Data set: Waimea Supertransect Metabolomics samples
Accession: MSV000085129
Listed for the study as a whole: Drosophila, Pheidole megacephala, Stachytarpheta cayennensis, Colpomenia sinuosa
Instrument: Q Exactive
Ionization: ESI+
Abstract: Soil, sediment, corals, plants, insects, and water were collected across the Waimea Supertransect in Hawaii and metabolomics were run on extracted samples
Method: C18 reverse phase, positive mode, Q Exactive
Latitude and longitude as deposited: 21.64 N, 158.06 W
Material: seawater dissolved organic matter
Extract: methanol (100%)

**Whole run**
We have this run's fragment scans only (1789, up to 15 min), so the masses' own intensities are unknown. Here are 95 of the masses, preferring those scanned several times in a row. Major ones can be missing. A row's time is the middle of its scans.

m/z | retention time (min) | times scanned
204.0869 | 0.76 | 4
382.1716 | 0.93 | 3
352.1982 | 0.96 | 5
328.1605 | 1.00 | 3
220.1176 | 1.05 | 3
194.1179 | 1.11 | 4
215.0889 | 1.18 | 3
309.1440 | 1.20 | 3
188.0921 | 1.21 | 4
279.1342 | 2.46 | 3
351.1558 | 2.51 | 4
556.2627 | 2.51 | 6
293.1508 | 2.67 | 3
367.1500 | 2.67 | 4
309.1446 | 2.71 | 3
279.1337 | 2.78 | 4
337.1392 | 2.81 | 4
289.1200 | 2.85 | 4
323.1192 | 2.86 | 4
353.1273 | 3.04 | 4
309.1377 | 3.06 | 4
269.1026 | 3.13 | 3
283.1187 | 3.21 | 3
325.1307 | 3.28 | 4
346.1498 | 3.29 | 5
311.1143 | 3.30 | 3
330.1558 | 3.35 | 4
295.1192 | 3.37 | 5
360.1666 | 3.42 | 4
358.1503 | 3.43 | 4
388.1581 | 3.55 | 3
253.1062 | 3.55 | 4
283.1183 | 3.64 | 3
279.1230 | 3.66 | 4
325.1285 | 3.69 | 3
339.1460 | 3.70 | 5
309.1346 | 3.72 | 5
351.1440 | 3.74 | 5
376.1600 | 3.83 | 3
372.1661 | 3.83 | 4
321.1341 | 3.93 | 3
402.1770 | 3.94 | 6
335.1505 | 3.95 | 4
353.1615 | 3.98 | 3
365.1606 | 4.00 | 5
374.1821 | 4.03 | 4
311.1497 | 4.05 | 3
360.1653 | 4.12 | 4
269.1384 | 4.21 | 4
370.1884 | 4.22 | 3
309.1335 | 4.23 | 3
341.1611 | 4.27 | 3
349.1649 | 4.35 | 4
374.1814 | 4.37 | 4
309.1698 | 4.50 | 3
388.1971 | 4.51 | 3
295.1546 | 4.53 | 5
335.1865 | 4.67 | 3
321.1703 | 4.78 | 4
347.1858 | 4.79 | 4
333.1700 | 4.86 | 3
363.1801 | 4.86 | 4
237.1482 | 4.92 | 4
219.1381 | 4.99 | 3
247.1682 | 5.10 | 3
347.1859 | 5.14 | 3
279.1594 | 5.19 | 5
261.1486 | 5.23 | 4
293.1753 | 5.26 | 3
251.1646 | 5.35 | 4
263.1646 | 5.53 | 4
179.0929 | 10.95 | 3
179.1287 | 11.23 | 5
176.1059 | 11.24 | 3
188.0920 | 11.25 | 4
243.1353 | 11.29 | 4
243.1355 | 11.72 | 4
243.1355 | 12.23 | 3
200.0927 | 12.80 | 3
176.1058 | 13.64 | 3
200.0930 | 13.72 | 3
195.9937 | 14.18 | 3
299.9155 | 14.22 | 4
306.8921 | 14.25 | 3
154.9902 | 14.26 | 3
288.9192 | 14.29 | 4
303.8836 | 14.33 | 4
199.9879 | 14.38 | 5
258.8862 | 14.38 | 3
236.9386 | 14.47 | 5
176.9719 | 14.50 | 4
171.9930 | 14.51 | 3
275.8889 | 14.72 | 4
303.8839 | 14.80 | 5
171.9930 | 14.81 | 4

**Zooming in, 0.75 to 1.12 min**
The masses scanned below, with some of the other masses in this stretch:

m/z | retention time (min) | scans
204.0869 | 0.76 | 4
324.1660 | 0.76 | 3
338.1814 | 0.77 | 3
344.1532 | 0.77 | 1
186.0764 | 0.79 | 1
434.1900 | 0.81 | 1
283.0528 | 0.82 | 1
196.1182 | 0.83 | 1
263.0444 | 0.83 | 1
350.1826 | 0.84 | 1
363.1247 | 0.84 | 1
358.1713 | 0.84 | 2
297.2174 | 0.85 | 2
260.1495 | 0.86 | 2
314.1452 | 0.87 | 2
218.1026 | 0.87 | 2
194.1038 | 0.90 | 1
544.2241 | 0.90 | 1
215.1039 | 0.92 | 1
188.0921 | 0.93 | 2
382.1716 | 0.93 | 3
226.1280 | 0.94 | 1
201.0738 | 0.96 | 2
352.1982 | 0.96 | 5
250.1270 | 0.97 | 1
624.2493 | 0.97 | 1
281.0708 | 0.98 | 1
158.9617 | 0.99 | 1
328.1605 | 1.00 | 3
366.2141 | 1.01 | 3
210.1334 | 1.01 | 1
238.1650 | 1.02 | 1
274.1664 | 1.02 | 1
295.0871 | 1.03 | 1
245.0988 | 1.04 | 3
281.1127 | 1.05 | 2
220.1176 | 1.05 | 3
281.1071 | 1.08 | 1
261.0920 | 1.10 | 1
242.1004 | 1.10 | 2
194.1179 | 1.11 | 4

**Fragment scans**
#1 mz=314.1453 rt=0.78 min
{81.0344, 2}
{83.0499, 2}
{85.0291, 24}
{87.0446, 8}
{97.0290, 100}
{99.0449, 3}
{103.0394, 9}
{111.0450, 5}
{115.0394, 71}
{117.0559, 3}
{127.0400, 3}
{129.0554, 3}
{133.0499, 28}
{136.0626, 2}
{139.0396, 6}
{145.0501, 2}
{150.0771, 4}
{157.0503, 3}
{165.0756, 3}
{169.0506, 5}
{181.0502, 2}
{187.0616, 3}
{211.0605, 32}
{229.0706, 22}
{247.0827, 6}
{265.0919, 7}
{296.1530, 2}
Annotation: Peaks explained: 211.0605 C10H11O5+, 133.0499 C5H9O4+, 115.0394 C5H7O3+, 97.0290 C5H5O2+. Ion C11H24NO9+, likely [M+NH4]+ of C11H20O9; structure open. Class: Organooxygen compounds.

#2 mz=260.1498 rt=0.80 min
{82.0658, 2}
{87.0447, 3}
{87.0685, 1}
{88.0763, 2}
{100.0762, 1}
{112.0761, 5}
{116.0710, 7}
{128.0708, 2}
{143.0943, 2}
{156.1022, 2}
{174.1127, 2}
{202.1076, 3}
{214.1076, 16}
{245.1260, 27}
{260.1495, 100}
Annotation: The ion is C12H22NO5+.

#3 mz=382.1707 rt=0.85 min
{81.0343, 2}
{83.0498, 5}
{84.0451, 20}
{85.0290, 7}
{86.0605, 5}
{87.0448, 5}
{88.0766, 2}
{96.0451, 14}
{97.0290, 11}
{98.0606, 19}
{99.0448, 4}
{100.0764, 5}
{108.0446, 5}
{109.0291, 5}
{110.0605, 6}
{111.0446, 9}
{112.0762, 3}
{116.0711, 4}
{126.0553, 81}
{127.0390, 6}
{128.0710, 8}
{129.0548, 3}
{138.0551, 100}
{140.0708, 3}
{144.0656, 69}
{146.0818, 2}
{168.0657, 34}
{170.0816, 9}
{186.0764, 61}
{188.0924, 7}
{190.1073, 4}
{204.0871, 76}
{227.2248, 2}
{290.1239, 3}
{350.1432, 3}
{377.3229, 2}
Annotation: Ion C15H28NO10+, likely [M+H]+ of C15H27NO10; structure open.

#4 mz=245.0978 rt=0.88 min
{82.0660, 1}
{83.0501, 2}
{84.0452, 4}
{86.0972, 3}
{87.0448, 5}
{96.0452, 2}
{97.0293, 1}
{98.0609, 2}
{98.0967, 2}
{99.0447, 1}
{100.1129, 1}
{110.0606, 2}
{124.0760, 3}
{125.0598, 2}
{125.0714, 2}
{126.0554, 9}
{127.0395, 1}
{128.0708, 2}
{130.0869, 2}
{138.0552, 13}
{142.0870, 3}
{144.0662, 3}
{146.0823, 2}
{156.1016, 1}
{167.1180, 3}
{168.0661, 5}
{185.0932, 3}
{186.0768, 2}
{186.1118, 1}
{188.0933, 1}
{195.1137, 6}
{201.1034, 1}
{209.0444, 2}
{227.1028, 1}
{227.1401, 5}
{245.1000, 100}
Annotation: Fragments with one fitting formula: 144.0662 C6H10NO3+, 87.0448 C4H7O2+, 86.0972 C5H12N+, 84.0452 C4H6NO+, 83.0501 C5H7O+. Often a marker: 86.0972 (leucine or isoleucine immonium), 84.0452 (glutamate or glutamine fragment); isomers are possible.

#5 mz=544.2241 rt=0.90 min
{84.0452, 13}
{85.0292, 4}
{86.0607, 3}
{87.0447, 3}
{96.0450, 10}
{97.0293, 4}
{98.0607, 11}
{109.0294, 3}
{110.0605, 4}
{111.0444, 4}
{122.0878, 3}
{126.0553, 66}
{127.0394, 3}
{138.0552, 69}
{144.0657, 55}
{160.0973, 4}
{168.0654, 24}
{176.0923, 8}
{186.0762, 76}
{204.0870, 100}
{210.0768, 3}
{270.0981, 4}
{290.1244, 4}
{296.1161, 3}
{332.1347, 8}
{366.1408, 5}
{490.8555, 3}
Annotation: Fragment formulas: 204.0870 C8H14NO5+, 186.0762 C8H12NO4+, 138.0552 C7H8NO2+, 126.0553 C6H8NO2+. Tentatively COC1OC(CO)C(O)C(OC2OC(CO)C(O)C(O)C2OC2OC(C)C(O)C(O)C2O)C1NC(C)=O or a related isomer (C21H37NO15, [M+H]+). Class: Organooxygen compounds.

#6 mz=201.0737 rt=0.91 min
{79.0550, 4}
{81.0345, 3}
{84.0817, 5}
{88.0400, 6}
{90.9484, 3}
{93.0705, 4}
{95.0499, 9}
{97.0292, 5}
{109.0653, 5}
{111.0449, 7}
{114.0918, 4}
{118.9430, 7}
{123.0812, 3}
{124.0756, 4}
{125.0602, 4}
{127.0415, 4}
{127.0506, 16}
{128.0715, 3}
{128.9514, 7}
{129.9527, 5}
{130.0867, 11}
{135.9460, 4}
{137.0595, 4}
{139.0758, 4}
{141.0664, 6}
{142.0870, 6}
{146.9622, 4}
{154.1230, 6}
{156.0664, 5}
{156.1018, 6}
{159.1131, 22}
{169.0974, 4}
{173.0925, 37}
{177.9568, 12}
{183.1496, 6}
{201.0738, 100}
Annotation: Likely inorganic or metal-containing ion. A better scan would help confirm this.

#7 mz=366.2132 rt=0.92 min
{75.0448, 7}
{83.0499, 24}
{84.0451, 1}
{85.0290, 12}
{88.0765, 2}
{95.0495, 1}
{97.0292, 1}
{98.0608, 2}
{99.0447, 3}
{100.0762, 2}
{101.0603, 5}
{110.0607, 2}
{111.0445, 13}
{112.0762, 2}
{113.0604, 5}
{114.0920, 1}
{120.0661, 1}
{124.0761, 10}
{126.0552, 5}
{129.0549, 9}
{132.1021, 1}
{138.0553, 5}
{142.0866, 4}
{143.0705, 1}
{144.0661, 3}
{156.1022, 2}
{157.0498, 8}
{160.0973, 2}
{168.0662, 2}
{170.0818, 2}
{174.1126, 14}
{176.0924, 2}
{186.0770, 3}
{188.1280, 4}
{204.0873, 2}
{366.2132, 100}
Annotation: Ion formula probably C16H32NO8+.

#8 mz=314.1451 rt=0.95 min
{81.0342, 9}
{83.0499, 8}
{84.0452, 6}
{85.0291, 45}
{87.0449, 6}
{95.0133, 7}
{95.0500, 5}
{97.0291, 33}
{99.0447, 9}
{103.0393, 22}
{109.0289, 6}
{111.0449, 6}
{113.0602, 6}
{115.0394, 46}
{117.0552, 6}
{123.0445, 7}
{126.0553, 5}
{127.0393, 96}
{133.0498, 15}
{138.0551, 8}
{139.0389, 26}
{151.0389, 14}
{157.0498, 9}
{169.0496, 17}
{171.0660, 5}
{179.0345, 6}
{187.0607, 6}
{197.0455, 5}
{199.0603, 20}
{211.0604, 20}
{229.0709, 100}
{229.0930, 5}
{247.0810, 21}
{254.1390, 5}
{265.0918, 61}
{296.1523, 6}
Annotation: Tentatively COC(=O)C1(OC)CC(O)C(O)C(C(O)C(O)CO)O1 or a related isomer (C11H20O9, [M+NH4]+). Class: Organooxygen compounds.
Structure candidates for C11H20O9 [M+NH4]+, most likely first: COC(=O)C1(OC)CC(O)C(O)C(C(O)C(O)CO)O1, p=0.20 | not listed, p=0.80

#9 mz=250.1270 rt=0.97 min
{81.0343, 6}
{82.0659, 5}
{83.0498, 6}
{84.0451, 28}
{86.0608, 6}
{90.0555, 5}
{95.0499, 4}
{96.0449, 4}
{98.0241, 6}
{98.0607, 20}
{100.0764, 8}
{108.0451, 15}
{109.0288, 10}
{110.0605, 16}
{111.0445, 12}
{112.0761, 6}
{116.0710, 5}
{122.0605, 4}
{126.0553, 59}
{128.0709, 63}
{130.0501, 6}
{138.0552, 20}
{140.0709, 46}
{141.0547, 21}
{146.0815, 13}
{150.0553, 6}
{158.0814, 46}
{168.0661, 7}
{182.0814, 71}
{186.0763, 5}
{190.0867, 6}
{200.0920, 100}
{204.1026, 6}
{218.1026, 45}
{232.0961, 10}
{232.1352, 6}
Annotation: Ion formula probably C10H20NO6+. This ion alone may not settle the call.

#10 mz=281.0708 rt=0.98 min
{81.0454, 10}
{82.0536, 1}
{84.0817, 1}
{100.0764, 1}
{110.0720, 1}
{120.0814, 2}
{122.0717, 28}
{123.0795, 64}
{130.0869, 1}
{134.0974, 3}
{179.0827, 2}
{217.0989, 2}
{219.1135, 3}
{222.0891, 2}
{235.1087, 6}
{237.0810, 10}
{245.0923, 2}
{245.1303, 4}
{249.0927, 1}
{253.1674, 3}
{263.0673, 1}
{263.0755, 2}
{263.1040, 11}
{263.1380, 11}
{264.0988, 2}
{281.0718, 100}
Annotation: Ion formula probably C11H13N4O3S+.

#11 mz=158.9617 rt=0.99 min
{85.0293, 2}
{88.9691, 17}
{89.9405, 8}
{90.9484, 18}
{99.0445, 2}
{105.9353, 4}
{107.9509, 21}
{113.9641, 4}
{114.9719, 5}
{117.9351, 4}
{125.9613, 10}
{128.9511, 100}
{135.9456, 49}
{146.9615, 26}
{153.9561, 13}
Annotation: Likely salt cluster ion.

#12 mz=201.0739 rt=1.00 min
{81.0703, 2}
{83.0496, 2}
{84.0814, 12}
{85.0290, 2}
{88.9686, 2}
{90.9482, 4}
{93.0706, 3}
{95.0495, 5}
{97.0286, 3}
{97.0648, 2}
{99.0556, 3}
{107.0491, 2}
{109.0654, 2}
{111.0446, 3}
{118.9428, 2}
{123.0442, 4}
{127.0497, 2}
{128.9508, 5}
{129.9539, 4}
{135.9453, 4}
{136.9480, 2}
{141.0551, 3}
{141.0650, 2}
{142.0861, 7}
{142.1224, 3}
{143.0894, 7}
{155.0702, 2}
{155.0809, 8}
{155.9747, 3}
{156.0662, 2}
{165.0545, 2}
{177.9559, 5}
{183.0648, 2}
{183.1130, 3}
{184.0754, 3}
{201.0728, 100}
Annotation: Likely inorganic or metal-containing ion. A better scan would help confirm this.

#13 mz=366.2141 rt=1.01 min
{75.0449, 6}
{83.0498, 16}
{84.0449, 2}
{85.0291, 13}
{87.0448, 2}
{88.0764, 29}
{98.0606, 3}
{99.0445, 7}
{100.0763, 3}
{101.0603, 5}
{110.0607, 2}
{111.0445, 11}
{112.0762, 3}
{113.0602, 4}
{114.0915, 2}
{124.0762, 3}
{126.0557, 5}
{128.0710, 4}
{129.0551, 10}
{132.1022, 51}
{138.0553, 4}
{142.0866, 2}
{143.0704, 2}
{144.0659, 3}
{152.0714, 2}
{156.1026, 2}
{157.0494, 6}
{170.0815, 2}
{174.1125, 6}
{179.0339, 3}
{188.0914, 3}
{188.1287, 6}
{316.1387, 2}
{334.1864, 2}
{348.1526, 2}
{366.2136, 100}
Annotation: Ion formula probably C16H32NO8+.

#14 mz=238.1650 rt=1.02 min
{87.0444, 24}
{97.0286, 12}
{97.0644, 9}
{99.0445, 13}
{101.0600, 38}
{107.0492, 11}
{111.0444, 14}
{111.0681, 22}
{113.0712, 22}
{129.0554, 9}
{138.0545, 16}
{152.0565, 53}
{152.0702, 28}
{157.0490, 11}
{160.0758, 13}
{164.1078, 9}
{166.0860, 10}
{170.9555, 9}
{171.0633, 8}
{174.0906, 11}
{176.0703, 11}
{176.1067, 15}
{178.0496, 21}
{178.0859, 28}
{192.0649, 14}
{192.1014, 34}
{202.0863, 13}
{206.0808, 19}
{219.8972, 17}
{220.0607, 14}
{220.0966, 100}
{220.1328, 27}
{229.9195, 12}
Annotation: Fragments with one fitting formula: 113.0712 C5H9N2O+.

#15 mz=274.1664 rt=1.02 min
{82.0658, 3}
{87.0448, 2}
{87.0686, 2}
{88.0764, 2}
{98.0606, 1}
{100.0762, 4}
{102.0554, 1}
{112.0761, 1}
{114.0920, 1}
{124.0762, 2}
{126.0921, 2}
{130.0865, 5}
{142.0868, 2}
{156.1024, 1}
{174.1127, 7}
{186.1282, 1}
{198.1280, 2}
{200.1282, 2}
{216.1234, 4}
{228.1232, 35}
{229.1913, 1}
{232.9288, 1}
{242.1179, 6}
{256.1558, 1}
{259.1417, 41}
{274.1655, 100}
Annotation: Candidate ion formulas, none certain: C13H24NO5+, score 0.75. If right, neutral C13H23NO5, [M+H]+. Fragments with one fitting formula: 87.0448 C4H7O2+, 82.0658 C5H8N+.

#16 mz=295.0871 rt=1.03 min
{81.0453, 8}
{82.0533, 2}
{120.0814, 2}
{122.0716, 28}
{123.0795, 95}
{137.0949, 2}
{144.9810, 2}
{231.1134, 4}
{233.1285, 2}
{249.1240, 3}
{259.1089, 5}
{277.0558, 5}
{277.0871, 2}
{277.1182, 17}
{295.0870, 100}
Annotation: Ion C12H15N4O3S+, likely [M+H]+ of C12H14N4O3S; structure open.
Structure candidates for C12H14N4O3S [M+H]+, most likely first: Cc1ncc(Cn2c(C)c(CC(=O)O)sc2=O)c(N)n1 (in silico), p=0.14 | Cc1ncc(C[n+]2csc(C(O)C(=O)[O-])c2C)c(N)n1 (in silico), p=0.03 | not listed, p=0.83

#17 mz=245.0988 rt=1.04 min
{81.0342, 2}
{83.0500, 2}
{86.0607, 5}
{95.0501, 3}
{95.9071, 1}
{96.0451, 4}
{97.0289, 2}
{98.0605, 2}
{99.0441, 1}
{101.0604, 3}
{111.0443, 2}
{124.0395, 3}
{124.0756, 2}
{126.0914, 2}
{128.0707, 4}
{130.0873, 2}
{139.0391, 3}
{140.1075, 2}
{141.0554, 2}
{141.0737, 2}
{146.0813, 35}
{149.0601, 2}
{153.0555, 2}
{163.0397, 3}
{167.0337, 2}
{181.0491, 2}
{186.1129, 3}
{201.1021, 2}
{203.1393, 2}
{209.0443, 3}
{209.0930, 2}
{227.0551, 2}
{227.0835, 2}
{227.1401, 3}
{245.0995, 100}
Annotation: Not annotated.

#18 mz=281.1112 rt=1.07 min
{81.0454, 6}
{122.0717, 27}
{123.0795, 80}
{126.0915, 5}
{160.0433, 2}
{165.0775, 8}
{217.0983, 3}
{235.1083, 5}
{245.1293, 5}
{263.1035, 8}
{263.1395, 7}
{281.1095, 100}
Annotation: Candidate ion formulas, none certain: C11H18N2NaO5+, score 0.15. Fragments with one fitting formula: 81.0454 C4H5N2+.

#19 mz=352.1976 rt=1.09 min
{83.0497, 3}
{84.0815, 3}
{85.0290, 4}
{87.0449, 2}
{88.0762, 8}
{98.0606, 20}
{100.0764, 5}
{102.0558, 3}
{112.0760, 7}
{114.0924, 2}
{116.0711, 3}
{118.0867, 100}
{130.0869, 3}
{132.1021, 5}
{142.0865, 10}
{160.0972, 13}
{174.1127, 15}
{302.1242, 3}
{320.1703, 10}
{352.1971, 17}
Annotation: Ion C15H30NO8+, likely [M+H]+ of C15H29NO8; structure open. A better scan would help confirm this.

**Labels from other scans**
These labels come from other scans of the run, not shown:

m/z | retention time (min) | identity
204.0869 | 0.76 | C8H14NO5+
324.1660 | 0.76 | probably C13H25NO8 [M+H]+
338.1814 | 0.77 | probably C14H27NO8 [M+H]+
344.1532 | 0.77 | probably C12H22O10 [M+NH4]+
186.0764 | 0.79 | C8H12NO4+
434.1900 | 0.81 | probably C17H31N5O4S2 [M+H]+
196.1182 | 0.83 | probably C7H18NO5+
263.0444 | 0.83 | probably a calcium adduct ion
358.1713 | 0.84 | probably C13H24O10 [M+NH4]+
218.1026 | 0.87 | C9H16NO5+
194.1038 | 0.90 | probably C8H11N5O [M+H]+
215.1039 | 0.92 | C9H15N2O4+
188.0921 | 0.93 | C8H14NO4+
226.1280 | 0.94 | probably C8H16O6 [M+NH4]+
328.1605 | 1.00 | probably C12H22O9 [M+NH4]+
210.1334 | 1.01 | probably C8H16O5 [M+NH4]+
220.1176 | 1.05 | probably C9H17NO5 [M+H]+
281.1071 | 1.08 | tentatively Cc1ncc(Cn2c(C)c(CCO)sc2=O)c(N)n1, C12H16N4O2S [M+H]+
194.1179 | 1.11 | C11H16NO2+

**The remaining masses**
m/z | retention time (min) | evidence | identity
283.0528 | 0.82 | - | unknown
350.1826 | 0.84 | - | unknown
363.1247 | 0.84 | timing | probably [M+Na]+ of the molecule that gives 358.1713 (C13H24O10)
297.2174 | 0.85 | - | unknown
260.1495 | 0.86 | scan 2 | C12H22NO5+
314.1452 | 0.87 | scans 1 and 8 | tentatively COC(=O)C1(OC)CC(O)C(O)C(C(O)C(O)CO)O1 or an isomer, C11H20O9 [M+NH4]+
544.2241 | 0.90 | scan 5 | tentatively COC1OC(CO)C(O)C(OC2OC(CO)C(O)C(O)C2OC2OC(C)C(O)C(O)C2O)C1NC(C)=O or an isomer, C21H37NO15 [M+H]+
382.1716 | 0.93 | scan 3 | probably C15H27NO10 [M+H]+
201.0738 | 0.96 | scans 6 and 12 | probably an inorganic or metal-containing ion
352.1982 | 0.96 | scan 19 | probably C15H29NO8 [M+H]+
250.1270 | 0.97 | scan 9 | tentatively C10H20NO6+
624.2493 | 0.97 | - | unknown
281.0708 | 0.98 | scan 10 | tentatively C11H13N4O3S+
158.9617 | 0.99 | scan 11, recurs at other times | probably a salt cluster ion (perhaps background, or a peak's tail)
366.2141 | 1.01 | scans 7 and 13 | tentatively C16H32NO8+
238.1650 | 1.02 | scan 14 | unknown
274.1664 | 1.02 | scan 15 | unknown
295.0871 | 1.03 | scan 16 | probably C12H14N4O3S [M+H]+
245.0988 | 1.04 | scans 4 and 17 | unknown
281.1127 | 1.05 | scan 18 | unknown
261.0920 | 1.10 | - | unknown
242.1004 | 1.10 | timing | probably [M+Na]+ of the molecule that gives 220.1176 (C9H17NO5)

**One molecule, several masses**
- At 0.84 min, 2 masses probably come from one molecule, C13H24O10: 358.1713 [M+NH4]+ and 363.1247 [M+Na]+.
- At 1.05 min, 2 masses probably come from one molecule, C9H17NO5: 220.1176 [M+H]+ and 242.1004 [M+Na]+.